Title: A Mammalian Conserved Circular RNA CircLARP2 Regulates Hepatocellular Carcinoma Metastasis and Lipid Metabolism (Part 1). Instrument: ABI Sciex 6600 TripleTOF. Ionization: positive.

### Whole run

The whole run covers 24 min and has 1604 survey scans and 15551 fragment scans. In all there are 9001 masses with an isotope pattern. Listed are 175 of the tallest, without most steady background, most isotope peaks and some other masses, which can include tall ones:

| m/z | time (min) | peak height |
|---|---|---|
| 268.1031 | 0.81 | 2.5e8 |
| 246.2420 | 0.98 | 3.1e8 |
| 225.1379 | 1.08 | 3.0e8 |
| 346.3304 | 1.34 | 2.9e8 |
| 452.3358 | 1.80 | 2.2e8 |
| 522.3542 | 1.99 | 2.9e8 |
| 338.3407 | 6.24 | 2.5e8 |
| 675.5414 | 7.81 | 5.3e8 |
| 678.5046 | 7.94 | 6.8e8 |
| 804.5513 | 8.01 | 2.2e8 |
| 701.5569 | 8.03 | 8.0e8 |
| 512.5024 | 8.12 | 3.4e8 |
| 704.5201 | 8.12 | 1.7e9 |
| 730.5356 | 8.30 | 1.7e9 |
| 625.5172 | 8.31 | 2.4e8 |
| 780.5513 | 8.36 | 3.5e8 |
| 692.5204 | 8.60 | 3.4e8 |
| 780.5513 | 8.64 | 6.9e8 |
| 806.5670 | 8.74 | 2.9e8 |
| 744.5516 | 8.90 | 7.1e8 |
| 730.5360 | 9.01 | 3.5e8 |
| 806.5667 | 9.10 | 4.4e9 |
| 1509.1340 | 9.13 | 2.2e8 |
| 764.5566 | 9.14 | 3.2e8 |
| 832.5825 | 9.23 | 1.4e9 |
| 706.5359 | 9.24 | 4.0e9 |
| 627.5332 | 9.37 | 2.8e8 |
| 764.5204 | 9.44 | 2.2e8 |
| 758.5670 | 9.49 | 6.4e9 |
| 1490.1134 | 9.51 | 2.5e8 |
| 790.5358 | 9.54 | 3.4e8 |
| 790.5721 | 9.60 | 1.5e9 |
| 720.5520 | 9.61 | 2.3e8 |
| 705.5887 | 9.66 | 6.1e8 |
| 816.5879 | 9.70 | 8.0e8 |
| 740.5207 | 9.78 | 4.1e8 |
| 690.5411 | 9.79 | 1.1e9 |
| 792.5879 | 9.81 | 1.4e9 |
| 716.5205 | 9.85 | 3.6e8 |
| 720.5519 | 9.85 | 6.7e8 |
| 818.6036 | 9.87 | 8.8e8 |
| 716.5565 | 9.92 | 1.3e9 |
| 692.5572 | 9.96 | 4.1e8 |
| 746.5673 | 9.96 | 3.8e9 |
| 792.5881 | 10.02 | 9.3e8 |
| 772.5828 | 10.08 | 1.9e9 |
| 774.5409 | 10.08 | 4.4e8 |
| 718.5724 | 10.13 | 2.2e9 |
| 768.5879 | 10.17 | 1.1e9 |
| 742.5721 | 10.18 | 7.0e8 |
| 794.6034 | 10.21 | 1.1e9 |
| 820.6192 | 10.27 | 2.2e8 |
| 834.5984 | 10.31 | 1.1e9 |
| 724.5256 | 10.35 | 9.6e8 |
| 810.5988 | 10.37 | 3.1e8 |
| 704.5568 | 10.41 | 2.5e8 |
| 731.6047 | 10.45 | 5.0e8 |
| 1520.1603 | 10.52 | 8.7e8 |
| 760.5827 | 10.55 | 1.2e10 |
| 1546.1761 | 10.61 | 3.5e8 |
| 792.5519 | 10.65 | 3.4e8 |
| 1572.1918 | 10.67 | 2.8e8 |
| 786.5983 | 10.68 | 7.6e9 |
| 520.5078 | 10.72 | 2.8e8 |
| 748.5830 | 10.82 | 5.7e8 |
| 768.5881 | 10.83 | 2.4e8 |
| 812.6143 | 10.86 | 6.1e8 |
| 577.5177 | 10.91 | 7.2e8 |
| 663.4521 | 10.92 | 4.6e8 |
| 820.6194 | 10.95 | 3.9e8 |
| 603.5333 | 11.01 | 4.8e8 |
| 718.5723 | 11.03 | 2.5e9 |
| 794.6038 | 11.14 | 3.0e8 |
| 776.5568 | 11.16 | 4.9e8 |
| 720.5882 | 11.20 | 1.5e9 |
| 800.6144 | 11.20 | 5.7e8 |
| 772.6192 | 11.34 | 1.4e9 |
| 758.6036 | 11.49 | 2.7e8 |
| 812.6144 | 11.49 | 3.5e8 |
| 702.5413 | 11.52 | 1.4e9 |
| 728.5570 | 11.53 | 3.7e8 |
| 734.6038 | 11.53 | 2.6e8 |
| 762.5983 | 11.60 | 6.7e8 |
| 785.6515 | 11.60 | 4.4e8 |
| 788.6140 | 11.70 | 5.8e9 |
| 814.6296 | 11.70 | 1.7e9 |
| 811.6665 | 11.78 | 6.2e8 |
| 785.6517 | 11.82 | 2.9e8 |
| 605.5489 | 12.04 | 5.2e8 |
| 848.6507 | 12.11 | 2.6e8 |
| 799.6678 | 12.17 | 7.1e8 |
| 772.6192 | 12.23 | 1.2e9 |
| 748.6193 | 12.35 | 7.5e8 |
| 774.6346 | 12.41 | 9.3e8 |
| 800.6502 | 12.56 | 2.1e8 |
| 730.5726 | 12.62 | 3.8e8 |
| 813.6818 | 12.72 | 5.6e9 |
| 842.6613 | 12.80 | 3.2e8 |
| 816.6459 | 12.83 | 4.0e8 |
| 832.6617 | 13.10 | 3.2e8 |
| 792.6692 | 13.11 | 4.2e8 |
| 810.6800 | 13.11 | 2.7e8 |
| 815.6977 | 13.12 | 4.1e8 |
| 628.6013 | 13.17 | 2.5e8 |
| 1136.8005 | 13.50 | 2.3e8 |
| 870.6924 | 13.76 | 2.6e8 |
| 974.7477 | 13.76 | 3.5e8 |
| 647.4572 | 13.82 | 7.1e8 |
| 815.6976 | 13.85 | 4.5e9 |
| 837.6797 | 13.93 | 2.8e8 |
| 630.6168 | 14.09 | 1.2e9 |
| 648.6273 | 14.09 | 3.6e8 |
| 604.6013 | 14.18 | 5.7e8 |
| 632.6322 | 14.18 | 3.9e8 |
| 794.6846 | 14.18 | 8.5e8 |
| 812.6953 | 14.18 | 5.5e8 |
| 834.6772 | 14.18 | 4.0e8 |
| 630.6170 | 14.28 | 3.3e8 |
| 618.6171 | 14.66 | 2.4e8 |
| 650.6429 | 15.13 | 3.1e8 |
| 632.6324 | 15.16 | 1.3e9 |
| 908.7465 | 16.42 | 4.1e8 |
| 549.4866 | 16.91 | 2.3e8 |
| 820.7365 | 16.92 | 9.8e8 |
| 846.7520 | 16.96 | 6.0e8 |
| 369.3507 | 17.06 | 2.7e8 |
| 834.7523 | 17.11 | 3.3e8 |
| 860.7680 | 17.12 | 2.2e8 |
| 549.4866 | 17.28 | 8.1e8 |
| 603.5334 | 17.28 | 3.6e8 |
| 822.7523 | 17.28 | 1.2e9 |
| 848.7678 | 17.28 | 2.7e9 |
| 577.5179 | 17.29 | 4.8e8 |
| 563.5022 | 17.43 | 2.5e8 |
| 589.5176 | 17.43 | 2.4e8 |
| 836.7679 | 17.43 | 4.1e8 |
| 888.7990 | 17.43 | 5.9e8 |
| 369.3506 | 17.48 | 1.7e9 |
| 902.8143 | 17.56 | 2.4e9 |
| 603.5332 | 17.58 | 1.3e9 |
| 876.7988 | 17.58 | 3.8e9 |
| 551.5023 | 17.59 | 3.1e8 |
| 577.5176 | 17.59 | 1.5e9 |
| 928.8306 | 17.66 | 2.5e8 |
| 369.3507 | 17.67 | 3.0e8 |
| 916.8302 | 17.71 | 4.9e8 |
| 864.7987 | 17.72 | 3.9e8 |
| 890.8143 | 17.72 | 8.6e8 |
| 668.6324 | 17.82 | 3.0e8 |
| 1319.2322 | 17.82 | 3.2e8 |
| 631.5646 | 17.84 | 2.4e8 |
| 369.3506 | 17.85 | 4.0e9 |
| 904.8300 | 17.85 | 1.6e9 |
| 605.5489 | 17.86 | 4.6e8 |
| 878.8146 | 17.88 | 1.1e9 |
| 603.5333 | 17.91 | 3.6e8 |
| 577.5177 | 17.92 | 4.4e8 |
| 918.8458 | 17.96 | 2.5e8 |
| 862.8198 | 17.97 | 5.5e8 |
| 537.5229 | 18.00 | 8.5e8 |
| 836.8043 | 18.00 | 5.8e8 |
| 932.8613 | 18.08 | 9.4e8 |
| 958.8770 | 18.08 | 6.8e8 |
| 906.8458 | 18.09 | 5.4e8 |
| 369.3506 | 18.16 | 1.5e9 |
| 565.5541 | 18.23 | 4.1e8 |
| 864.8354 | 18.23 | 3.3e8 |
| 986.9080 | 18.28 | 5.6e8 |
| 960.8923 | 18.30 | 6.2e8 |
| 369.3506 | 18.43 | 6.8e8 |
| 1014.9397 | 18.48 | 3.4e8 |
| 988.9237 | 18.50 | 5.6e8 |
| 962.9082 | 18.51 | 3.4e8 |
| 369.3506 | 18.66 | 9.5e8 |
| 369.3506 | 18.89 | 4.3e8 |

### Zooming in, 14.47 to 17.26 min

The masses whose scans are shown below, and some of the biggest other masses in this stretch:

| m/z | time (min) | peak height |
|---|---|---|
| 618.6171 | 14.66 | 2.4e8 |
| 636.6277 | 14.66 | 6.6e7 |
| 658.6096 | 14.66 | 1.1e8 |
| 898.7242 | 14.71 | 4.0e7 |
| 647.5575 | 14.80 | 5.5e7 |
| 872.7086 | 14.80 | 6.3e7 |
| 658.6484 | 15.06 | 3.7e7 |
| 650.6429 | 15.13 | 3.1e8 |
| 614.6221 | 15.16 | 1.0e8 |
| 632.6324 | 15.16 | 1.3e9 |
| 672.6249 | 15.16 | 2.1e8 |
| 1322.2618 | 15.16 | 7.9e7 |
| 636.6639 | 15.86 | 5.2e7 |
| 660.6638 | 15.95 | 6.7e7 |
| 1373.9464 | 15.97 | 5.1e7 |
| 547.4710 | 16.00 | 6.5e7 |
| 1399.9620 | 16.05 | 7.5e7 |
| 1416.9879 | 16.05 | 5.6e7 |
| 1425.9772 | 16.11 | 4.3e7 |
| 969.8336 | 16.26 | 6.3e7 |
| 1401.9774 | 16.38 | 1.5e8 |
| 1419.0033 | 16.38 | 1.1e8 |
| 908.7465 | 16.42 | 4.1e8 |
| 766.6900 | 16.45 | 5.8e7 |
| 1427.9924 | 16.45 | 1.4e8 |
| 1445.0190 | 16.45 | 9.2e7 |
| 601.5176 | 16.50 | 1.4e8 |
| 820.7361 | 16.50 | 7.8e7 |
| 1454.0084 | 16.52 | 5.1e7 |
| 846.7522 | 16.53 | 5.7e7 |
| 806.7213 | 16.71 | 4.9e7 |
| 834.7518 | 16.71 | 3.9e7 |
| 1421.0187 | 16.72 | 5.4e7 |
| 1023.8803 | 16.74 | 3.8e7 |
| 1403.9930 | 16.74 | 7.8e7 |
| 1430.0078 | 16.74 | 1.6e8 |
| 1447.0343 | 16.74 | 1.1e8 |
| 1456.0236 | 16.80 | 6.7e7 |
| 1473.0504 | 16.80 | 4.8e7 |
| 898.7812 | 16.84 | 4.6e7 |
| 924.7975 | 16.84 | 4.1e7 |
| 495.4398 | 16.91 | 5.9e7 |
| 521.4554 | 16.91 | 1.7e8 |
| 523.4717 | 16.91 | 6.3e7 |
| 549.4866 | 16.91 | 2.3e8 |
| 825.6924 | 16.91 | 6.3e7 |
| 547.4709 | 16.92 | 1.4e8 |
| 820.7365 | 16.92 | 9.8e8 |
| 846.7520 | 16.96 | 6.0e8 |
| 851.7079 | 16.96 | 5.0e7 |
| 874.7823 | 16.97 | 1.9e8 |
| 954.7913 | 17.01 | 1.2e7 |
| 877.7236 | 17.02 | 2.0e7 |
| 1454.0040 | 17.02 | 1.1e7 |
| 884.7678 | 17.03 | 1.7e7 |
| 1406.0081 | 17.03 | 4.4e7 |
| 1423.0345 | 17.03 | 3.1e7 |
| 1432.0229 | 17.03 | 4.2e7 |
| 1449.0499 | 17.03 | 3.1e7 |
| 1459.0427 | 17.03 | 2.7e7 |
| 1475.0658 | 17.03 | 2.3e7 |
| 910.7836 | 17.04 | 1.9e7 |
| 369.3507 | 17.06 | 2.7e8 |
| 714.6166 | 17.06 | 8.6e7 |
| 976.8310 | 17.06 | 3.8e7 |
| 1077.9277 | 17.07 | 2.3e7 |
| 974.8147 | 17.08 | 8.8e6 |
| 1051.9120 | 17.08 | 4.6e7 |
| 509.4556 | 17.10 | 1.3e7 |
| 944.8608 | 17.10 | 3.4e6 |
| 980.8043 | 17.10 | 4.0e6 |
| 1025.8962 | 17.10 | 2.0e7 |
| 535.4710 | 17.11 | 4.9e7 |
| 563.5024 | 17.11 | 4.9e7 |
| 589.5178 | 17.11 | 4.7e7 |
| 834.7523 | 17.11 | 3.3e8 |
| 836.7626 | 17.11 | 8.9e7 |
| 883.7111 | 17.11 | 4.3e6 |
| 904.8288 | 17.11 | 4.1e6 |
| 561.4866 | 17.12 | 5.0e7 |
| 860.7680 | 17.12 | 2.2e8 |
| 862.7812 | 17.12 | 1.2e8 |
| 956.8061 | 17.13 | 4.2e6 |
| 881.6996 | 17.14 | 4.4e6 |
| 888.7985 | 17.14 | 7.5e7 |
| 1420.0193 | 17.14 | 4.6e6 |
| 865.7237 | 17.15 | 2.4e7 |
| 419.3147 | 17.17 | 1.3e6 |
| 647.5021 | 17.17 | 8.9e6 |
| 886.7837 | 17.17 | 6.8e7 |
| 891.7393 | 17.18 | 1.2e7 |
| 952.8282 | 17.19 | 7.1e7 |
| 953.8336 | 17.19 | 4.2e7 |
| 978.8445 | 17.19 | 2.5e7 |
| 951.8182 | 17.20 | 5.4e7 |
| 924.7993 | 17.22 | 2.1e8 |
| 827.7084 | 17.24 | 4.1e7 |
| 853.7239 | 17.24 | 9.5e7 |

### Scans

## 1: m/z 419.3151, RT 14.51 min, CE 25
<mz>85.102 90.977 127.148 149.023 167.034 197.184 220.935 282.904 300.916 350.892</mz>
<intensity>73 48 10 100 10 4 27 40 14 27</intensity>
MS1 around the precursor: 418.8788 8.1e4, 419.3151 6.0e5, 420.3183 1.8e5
[M+H]+ of C26H42O4; a weak lead is Diisononyl phthalate, CC(C)CCCCCCOC(=O)c1ccccc1C(=O)OCCCCCCC(C)C or something close to it. Confidence 0.60.
Fragment ions: 85.102 C6H13+; 127.148 C9H19+; 149.023 C8H5O3+; 167.034 C8H7O4+

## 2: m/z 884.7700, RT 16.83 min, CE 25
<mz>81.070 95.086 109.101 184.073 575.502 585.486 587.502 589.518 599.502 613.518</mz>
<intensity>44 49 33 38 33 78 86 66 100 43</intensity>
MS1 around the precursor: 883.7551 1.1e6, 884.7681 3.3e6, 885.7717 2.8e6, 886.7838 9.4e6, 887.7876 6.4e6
Lipid: TG 53:5 (C56H98O6, [M+NH4]+).
Fragment ions: 81.070 C6H9+; 95.086 C7H11+; 109.101 C8H13+; 575.502 C37H67O4+; 589.518 C38H69O4+; 599.502 C39H67O4+; 613.518 C40H69O4+

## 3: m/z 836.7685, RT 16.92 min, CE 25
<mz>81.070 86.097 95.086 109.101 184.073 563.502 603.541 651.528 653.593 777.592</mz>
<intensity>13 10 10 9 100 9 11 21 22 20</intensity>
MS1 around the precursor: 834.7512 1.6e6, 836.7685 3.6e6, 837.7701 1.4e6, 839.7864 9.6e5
By mass alone: 109.101 C8H13+, 86.097 C5H12N+, 81.070 C6H9+.

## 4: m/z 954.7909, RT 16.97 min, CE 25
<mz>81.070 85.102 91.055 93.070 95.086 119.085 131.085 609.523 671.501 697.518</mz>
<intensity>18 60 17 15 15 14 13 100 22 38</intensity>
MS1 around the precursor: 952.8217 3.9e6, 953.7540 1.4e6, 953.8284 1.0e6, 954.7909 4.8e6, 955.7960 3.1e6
Tentative composition C63H104NO5+.
Fragment ions: 81.070 C6H9+; 85.102 C6H13+; 91.055 C7H7+; 93.070 C7H9+; 95.086 C7H11+; 119.085 C9H11+; 131.085 C10H11+; 609.523 C41H69O3+; 697.518 C47H69O4+

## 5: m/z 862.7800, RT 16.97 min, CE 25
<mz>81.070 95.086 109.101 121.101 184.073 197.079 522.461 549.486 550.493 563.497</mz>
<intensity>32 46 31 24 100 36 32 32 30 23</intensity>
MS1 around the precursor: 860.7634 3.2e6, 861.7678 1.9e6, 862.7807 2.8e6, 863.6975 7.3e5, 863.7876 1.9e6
By mass alone: 121.101 C9H13+, 109.101 C8H13+, 95.086 C7H11+, 81.070 C6H9+.

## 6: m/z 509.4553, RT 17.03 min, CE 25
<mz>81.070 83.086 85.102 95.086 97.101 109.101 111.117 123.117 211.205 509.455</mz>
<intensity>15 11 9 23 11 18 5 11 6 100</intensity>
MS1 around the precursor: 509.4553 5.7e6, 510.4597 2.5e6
Tentative composition C32H61O4+. Confidence 0.81.
Fragment ions: 81.070 C6H9+; 83.086 C6H11+; 85.102 C6H13+; 95.086 C7H11+; 97.101 C7H13+; 109.101 C8H13+; 111.117 C8H15+; 123.117 C9H15+; 211.205 C14H27O+; 509.455 C32H61O4+ (precursor)

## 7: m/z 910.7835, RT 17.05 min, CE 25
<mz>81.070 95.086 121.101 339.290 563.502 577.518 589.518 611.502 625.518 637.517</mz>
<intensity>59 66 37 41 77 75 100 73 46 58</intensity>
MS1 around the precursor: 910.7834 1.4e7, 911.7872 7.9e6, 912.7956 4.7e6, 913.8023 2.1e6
[M+NH4]+ of TG 55:6, C58H100O6 (rule-based lipid annotation).
Fragment ions: 81.070 C6H9+; 95.086 C7H11+; 121.101 C9H13+; 339.290 C21H39O3+; 577.518 C37H69O4+; 589.518 C38H69O4+; 625.518 C41H69O4+

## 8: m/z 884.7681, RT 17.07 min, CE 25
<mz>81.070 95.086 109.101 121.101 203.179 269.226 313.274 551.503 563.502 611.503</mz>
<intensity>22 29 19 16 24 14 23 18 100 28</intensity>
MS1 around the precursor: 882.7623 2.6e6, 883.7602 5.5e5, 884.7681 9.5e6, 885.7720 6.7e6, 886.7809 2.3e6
[M+NH4]+ of TG 53:5, C56H98O6 (rule-based lipid annotation).
Fragment ions: 81.070 C6H9+; 95.086 C7H11+; 109.101 C8H13+; 121.101 C9H13+; 203.179 C15H23+; 269.226 C20H29+; 313.274 C19H37O3+; 551.503 C35H67O4+; 563.502 C36H67O4+; 611.503 C40H67O4+

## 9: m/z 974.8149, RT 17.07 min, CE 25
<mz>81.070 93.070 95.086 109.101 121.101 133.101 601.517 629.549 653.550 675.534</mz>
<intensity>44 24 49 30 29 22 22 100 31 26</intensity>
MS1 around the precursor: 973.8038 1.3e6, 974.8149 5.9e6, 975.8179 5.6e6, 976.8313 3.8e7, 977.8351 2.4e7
[M+NH4]+ of TG 60:9, C63H104O6 (rule-based lipid annotation).
Fragment ions: 81.070 C6H9+; 93.070 C7H9+; 95.086 C7H11+; 109.101 C8H13+; 121.101 C9H13+; 133.101 C10H13+; 629.549 C41H73O4+; 653.550 C43H73O4+; 675.534 C45H71O4+

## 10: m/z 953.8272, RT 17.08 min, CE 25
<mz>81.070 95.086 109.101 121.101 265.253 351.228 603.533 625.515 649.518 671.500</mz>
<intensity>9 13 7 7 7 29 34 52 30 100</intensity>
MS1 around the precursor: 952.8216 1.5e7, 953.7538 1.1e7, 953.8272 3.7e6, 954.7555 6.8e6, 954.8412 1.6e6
Ion formula C60H109N2O6+; adduct and structure open. This ion alone may not settle the call. Confidence 0.92.
Fragment ions: 81.070 C6H9+; 95.086 C7H11+; 109.101 C8H13+; 121.101 C9H13+; 265.253 C18H33O+; 351.228 C19H31N2O4+; 603.533 C39H71O4+; 625.515 C36H69N2O6+; 671.500 C40H67N2O6+

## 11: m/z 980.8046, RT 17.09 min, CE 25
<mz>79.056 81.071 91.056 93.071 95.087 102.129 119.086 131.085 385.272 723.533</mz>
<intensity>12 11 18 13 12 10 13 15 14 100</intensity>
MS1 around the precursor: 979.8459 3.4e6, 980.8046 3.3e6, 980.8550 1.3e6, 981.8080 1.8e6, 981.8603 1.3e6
Ion formula C65H106NO5+; adduct and structure open. This ion alone may not settle the call. Confidence 0.92.
Fragment ions: 119.086 C9H11+; 131.085 C10H11+; 723.533 C49H71O4+

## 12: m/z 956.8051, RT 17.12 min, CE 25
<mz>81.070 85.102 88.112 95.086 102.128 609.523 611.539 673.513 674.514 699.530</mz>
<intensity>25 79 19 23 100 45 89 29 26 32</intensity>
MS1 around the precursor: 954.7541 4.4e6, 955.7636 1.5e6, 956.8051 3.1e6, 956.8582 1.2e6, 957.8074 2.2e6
Tentative composition C63H106NO5+. This ion alone may not settle the call. Confidence 0.66.
Fragment ions: 81.070 C6H9+; 85.102 C6H13+; 88.112 C5H14N+; 95.086 C7H11+; 102.128 C6H16N+; 609.523 C41H69O3+; 611.539 C41H71O3+; 674.514 C44H68NO4+

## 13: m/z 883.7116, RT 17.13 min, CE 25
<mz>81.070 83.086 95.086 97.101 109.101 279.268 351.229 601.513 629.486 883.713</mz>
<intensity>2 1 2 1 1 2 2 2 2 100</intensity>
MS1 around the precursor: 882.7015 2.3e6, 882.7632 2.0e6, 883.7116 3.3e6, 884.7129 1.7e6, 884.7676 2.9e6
By mass alone: 109.101 C8H13+, 97.101 C7H13+, 95.086 C7H11+, 83.086 C6H11+, 81.070 C6H9+.

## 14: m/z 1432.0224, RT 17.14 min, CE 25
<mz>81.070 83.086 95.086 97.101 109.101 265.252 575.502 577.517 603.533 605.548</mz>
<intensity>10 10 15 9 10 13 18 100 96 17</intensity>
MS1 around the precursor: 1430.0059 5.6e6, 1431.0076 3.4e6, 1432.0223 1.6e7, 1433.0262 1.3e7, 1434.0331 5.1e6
Ion formula C79H149O17P2+; adduct and structure open. Much of the strong signal is not assigned to this ion.

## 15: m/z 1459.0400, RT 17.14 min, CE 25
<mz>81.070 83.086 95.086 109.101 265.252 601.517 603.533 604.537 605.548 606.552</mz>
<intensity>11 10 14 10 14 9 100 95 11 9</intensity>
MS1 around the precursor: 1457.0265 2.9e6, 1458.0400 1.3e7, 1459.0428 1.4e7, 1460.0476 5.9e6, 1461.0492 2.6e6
Ion formula C81H151O17P2+; adduct and structure open. The selected precursor is its M+1 isotope peak.

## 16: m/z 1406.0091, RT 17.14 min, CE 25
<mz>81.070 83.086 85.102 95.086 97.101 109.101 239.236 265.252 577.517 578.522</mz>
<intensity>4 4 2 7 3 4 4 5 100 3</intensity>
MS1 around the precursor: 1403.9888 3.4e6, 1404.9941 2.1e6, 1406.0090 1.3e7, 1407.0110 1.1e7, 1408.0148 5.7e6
Ion formula C77H147O17P2+; adduct and structure open. Much of the strong signal is not assigned to this ion.

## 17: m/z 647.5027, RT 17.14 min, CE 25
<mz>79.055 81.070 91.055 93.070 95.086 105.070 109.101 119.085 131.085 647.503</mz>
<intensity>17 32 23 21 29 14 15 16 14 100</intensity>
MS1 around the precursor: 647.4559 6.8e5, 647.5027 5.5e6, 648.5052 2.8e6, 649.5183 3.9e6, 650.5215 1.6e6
Likely formula C43H68O5 ([M+H-H2O]+, ion C43H67O4+). Confidence 0.86.
Fragment ions: 79.055 C6H7+; 81.070 C6H9+; 91.055 C7H7+; 93.070 C7H9+; 95.086 C7H11+; 105.070 C8H9+; 109.101 C8H13+; 119.085 C9H11+; 131.085 C10H11+; 647.503 C43H67O4+ (precursor)

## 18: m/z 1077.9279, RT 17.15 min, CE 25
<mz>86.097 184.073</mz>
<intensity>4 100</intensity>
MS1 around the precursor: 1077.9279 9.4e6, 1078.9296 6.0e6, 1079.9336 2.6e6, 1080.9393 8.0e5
Tentative composition C65H126N2O7P+. Confidence 0.64.
Fragment ions: 184.073 C5H15NO4P+

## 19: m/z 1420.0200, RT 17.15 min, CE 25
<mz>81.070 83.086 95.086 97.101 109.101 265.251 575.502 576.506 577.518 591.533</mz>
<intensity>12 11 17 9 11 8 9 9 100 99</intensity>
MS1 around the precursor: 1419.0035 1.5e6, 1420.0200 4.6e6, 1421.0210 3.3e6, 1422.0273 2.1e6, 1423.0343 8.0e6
By mass alone: 109.101 C8H13+, 97.101 C7H13+, 95.086 C7H11+, 83.086 C6H11+, 81.070 C6H9+.

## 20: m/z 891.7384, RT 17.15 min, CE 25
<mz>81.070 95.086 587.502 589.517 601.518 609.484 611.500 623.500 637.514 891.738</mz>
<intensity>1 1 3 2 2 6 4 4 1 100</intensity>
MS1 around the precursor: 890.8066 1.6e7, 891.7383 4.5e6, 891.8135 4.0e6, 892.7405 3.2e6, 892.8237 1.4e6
Likely formula C56H100O6 ([M+Na]+, ion C56H100NaO6+). Confidence 0.94. Class: Glycerolipids.
Fragment ions: 81.070 C6H9+; 95.086 C7H11+; 587.502 C36H68NaO4+; 589.517 C36H70NaO4+; 609.484 C38H66NaO4+; 611.500 C38H68NaO4+; 623.500 C39H68NaO4+; 891.738 C56H100NaO6+ (precursor)

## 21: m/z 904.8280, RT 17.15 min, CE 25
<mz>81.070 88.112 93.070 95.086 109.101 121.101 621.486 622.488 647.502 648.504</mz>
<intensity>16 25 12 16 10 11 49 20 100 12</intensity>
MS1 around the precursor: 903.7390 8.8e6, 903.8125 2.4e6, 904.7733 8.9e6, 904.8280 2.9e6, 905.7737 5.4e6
By mass alone: 121.101 C9H13+, 109.101 C8H13+, 95.086 C7H11+, 93.070 C7H9+, 88.112 C5H14N+, 81.070 C6H9+. The spectrum may be mixed.

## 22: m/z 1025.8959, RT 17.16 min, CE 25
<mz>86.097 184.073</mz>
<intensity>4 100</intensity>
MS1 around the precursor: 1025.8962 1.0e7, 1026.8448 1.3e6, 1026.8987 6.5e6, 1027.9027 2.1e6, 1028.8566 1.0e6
[M+H]+ of C61H121N2O7P; a weak lead is CCCCCCCCCCCCC=CC(OC(=O)CCCCCCCCCCCCCCCCCCCCC)C(COP(=O)(O)OCC[N+](C)(C)C)NC(=O)CCCCCCCCCCCCCCCC or something close to it. Confidence 0.51. Class: Organonitrogen compounds.
Fragment ions: 184.073 C5H15NO4P+

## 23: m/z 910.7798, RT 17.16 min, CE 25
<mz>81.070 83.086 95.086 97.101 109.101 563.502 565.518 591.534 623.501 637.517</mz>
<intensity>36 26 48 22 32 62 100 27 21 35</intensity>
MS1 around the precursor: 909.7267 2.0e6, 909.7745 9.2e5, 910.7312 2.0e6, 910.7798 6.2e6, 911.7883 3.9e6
Tentative composition C56H105NNaO6+. This ion alone may not settle the call. Confidence 0.77.
Fragment ions: 81.070 C6H9+; 83.086 C6H11+; 95.086 C7H11+; 97.101 C7H13+; 109.101 C8H13+; 623.501 C39H68NaO4+; 637.517 C40H70NaO4+

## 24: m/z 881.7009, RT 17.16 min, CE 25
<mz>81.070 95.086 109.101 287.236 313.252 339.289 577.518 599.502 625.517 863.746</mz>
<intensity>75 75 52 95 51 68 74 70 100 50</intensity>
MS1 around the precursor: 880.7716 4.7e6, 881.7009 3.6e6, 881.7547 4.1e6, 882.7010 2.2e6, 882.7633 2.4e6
Tentative composition C54H98KO6+. The spectrum may be mixed.
Fragment ions: 81.070 C6H9+; 95.086 C7H11+; 109.101 C8H13+; 287.236 C20H31O+; 313.252 C22H33O+; 339.289 C21H39O3+; 577.518 C37H69O4+; 599.502 C39H67O4+; 625.517 C36H74KO5+

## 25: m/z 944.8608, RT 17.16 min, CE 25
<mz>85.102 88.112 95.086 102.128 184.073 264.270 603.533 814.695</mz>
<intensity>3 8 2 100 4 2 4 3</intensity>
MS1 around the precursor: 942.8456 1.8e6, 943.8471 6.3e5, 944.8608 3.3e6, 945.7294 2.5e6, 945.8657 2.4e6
Tentative composition C60H114NO6+. This scan alone may not settle the call. Confidence 0.81.
Fragment ions: 603.533 C39H71O4+

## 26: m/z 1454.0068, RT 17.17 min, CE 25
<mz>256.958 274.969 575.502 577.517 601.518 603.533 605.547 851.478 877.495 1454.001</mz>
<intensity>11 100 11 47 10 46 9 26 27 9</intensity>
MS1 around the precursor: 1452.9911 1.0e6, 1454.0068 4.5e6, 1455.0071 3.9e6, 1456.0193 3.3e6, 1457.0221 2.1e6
Elutes with scan 14, and together they fit one molecule, C79H148O17P2, as [M+H]+ there and [M+Na]+ here. That would make the ion C79H148NaO17P2+.

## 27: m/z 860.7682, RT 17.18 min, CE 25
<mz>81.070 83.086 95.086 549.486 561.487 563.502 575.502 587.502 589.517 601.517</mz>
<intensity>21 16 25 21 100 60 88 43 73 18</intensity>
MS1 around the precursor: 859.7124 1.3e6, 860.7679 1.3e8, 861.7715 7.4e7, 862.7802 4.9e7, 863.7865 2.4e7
Appears at about the same time as scan 24, and together they fit one molecule, C54H98O6, as [M+K]+ there and [M+NH4]+ here. [M+NH4]+ of TG 51:3, C54H98O6 (rule-based lipid annotation).
Fragment ions: 81.070 C6H9+; 83.086 C6H11+; 95.086 C7H11+; 561.487 C36H65O4+; 563.502 C36H67O4+; 575.502 C37H67O4+; 587.502 C38H67O4+

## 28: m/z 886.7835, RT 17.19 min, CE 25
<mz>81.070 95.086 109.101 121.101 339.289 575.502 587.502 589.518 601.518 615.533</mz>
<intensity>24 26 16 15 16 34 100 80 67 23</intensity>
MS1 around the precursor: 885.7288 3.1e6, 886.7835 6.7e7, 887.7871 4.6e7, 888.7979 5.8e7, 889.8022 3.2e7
Appears at about the same time as scan 20, and together they fit one molecule, C56H100O6, as [M+Na]+ there and [M+NH4]+ here. [M+NH4]+ of TG 53:4, C56H100O6 (rule-based lipid annotation).
Fragment ions: 81.070 C6H9+; 95.086 C7H11+; 109.101 C8H13+; 121.101 C9H13+; 339.289 C21H39O3+; 575.502 C37H67O4+; 587.502 C38H67O4+; 589.518 C38H69O4+; 601.518 C39H69O4+

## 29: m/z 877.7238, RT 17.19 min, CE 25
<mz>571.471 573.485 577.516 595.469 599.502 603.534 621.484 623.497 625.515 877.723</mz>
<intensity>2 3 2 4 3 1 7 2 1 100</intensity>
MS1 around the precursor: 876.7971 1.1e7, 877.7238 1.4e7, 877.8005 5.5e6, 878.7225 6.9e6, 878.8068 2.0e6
Tentative composition C55H98NaO6+.
Fragment ions: 573.485 C35H66NaO4+; 577.516 C35H70NaO4+; 595.469 C37H64NaO4+; 599.502 C37H68NaO4+; 621.484 C39H66NaO4+; 877.723 C55H98NaO6+ (precursor)

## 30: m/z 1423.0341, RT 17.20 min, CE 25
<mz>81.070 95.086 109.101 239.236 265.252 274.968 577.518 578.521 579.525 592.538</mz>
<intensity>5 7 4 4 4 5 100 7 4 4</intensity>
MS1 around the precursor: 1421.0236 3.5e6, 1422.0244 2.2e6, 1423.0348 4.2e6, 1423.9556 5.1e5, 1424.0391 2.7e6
Ion formula C77H150NO17P2+; adduct and structure open. Much of the strong signal is not assigned to this ion.

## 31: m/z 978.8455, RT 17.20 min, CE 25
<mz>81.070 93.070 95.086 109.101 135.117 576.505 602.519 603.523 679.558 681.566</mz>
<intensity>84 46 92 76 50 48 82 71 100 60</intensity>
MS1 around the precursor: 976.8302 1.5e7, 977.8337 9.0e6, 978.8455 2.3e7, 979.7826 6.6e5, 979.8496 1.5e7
Tentative composition C63H112NO6+. This scan alone may not settle the call. Confidence 0.83.
Fragment ions: 81.070 C6H9+; 93.070 C7H9+; 95.086 C7H11+; 109.101 C8H13+; 135.117 C10H15+; 603.523 C38H69NO4+•

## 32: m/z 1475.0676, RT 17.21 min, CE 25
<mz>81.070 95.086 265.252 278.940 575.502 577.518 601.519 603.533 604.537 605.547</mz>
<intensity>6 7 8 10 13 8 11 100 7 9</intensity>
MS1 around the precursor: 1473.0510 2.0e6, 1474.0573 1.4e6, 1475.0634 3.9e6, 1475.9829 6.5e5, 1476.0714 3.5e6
Ion formula C81H154NO17P2+; adduct and structure open. Much of the strong signal is not assigned to this ion.

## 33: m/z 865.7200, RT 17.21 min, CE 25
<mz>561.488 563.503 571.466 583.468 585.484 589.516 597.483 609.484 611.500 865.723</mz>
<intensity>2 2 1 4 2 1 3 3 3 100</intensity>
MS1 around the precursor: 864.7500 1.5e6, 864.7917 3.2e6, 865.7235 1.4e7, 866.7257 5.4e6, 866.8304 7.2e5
Appears at about the same time as scan 27, and the two masses fit one molecule, C54H98O6, as [M+NH4]+ there and [M+Na]+ here. The ion is then C54H98NaO6+.
Fragment ions: 561.488 C36H65O4+; 585.484 C36H66NaO4+; 589.516 C36H70NaO4+; 609.484 C38H66NaO4+; 611.500 C38H68NaO4+; 865.723 C54H98NaO6+ (precursor)

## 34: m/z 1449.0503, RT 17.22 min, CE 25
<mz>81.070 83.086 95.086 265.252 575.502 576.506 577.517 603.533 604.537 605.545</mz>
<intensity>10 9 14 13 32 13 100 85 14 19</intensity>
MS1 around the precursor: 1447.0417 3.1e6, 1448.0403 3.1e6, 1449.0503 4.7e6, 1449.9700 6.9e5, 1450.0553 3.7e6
Comes out with scan 14, and together they fit one molecule, C79H148O17P2, as [M+H]+ there and [M+NH4]+ here. So this ion is probably C79H152NO17P2+.

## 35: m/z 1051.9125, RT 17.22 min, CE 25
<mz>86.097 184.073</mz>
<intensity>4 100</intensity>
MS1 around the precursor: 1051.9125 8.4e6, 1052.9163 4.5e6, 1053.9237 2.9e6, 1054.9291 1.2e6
Likely formula C63H120NO7P ([M+NH4]+, ion C63H124N2O7P+). Confidence 0.72.
Fragment ions: 86.097 C5H12N+; 184.073 C5H15NO4P+
Possible structures for C63H123N2O7P [M+H]+ (probability): 0.06 CCCCCCCCC=CCCCCCCCCCCCCCC(=O)OC(C=CCCCCCCCCCCCCC)C(COP(=O)([O-])OCC[N+](C)(C)C)NC(=O)CCCCCCCCCCCCCCC; 0.04 CCCCCCCCC=CCCCCCCCCCCCC(=O)OC(C=CCCCCCCCCCCCCC)C(COP(=O)([O-])OCC[N+](C)(C)C)NC(=O)CCCCCCCCCCCCCCCCC; 0.90 none of these

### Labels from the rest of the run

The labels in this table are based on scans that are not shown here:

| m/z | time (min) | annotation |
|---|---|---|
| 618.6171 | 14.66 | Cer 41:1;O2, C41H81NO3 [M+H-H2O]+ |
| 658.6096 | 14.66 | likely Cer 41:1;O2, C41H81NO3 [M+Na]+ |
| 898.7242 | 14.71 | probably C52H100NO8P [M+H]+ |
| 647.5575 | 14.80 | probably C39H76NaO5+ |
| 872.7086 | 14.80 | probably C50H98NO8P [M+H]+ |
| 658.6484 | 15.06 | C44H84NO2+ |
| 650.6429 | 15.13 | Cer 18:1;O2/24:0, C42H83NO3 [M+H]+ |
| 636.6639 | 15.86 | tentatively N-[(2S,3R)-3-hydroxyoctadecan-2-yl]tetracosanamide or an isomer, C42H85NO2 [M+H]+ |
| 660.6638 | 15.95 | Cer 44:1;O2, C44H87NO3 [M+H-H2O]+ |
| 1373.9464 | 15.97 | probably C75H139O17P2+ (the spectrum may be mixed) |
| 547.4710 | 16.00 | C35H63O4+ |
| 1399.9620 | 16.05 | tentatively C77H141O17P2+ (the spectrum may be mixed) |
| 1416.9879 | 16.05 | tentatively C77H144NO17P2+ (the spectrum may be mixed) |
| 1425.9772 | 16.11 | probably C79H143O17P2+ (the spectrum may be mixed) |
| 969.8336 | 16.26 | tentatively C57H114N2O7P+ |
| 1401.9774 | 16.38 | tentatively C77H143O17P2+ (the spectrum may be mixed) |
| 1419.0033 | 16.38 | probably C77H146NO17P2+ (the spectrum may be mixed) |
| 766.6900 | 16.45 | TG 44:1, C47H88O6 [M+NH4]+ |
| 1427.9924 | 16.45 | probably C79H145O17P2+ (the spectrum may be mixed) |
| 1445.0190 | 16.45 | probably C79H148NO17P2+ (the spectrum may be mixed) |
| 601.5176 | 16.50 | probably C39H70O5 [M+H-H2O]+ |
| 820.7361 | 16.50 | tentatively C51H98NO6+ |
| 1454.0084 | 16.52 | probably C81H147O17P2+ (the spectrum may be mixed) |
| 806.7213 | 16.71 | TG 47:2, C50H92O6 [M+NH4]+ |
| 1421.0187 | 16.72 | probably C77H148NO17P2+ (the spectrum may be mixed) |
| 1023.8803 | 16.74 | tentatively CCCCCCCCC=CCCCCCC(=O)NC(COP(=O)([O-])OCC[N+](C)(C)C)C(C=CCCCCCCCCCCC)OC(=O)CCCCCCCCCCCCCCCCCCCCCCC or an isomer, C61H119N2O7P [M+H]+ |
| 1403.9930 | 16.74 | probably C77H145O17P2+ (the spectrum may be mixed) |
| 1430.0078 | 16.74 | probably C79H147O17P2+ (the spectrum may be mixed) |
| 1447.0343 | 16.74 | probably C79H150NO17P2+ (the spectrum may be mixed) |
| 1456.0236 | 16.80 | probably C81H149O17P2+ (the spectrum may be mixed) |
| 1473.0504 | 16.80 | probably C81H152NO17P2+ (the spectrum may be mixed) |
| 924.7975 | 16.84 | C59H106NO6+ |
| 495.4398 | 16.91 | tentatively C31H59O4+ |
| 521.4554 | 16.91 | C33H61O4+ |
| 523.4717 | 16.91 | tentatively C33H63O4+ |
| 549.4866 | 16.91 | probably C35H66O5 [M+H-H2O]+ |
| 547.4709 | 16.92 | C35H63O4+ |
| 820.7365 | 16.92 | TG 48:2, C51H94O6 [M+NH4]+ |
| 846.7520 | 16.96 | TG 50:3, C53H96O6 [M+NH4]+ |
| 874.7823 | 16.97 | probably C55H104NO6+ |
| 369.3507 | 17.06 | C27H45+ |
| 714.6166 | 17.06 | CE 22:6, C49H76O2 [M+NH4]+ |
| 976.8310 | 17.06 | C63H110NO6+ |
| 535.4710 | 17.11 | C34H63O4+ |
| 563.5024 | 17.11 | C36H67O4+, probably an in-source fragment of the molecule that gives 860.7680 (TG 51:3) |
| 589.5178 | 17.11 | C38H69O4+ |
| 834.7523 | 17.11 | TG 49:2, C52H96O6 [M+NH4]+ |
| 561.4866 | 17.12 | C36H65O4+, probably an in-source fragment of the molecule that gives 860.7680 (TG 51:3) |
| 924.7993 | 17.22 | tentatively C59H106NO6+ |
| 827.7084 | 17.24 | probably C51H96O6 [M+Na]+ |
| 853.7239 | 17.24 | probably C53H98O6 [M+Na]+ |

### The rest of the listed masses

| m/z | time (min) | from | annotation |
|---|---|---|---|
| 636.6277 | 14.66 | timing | probably [M+H]+ of the molecule that gives 658.6096 (likely Cer 41:1;O2) |
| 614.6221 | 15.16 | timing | probably [M+H-2H2O]+ of the molecule that gives 650.6429 (Cer 18:1;O2/24:0) |
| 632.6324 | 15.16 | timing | probably [M+H-H2O]+ of the molecule that gives 650.6429 (Cer 18:1;O2/24:0) |
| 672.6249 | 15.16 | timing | probably [M+Na]+ of the molecule that gives 650.6429 (Cer 18:1;O2/24:0) |
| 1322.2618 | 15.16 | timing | probably [2M+Na]+ of the molecule that gives 650.6429 (Cer 18:1;O2/24:0) |
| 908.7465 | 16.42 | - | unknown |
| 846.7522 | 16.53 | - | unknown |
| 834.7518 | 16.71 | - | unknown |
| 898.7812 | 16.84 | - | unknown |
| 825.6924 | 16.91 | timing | probably [M+Na]+ of the molecule that gives 820.7365 (TG 48:2) |
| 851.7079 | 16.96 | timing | probably [M+Na]+ of the molecule that gives 846.7520 (TG 50:3) |
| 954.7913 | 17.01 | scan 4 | tentatively C63H104NO5+ |
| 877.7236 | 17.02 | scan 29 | tentatively C55H98NaO6+ |
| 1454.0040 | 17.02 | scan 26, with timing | probably [M+Na]+ of the molecule that gives 1432.0229 (C79H148O17P2) |
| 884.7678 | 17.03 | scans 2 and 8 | TG 53:5, C56H98O6 [M+NH4]+ |
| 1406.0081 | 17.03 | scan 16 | probably C77H147O17P2+ (the spectrum may be mixed) |
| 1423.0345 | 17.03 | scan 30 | probably C77H150NO17P2+ (the spectrum may be mixed) |
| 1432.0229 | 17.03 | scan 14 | probably C79H149O17P2+ (the spectrum may be mixed), which with 1454.0040 and 1449.0499 fits [M+H]+ of C79H148O17P2 |
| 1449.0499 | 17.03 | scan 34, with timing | probably [M+NH4]+ of the molecule that gives 1432.0229 (C79H148O17P2) |
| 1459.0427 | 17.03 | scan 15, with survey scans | probably an isotope peak of 1458.0389 |
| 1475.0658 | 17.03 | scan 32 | probably C81H154NO17P2+ (the spectrum may be mixed) |
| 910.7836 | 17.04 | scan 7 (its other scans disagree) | TG 55:6, C58H100O6 [M+NH4]+ |
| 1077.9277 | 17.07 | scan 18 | tentatively C65H126N2O7P+ |
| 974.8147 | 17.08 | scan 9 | TG 60:9, C63H104O6 [M+NH4]+ |
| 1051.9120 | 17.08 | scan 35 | probably C63H120NO7P [M+NH4]+ |
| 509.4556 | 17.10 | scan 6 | tentatively C32H61O4+ |
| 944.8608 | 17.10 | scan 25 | tentatively C60H114NO6+ |
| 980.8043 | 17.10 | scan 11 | probably C65H106NO5+ |
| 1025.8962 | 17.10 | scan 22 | tentatively CCCCCCCCCCCCC=CC(OC(=O)CCCCCCCCCCCCCCCCCCCCC)C(COP(=O)(O)OCC[N+](C)(C)C)NC(=O)CCCCCCCCCCCCCCCC or an isomer, C61H121N2O7P [M+H]+ |
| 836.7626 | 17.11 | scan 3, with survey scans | probably an isotope peak of 834.7523 |
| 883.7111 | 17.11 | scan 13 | unknown |
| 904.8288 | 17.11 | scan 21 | unknown |
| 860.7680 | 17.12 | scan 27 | TG 51:3, C54H98O6 [M+NH4]+ |
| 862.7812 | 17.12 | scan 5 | unknown |
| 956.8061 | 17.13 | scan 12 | tentatively C63H106NO5+ |
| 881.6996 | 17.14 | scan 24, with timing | probably [M+K]+ of the molecule that gives 860.7680 (TG 51:3) |
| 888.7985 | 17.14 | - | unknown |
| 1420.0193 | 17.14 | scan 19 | unknown |
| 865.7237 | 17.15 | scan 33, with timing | probably [M+Na]+ of the molecule that gives 860.7680 (TG 51:3) |
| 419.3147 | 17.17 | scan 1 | tentatively Diisononyl phthalate or an isomer, C26H42O4 [M+H]+, usually a lab contaminant |
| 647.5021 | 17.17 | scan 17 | probably C43H68O5 [M+H-H2O]+ |
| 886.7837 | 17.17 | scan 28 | TG 53:4, C56H100O6 [M+NH4]+ |
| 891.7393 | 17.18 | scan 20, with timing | probably [M+Na]+ of the molecule that gives 886.7837 (TG 53:4) |
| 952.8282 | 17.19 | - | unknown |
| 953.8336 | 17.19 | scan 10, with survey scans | probably an isotope peak of 952.8282, and not the ion that its scan alone suggests |
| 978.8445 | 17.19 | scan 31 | tentatively C63H112NO6+ |
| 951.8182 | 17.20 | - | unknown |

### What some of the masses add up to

- At 14.66 min, 2 masses probably come from one molecule, likely Cer 41:1;O2 (C41H81NO3): 658.6096 [M+Na]+ and 636.6277 [M+H]+.
- At 15.13 min, 5 masses probably come from one molecule, Cer 18:1;O2/24:0 (C42H83NO3): 650.6429 [M+H]+, 672.6249 [M+Na]+, 632.6324 [M+H-H2O]+, 614.6221 [M+H-2H2O]+ and 1322.2618 [2M+Na]+.
- At 16.92 min, 2 masses probably come from one molecule, TG 48:2 (C51H94O6): 820.7365 [M+NH4]+ and 825.6924 [M+Na]+.
- At 16.96 min, 2 masses probably come from one molecule, TG 50:3 (C53H96O6): 846.7520 [M+NH4]+ and 851.7079 [M+Na]+.
- At 17.03 min, 3 masses probably come from one molecule, C79H148O17P2: 1432.0229 [M+H]+, 1454.0040 [M+Na]+ and 1449.0499 [M+NH4]+.
- At 17.12 min, 5 masses probably come from one molecule, TG 51:3 (C54H98O6): 860.7680 [M+NH4]+, 865.7237 [M+Na]+, 881.6996 [M+K]+, 561.4866 fragment and 563.5024 fragment.
- At 17.17 min, 2 masses probably come from one molecule, TG 53:4 (C56H100O6): 886.7837 [M+NH4]+ and 891.7393 [M+Na]+.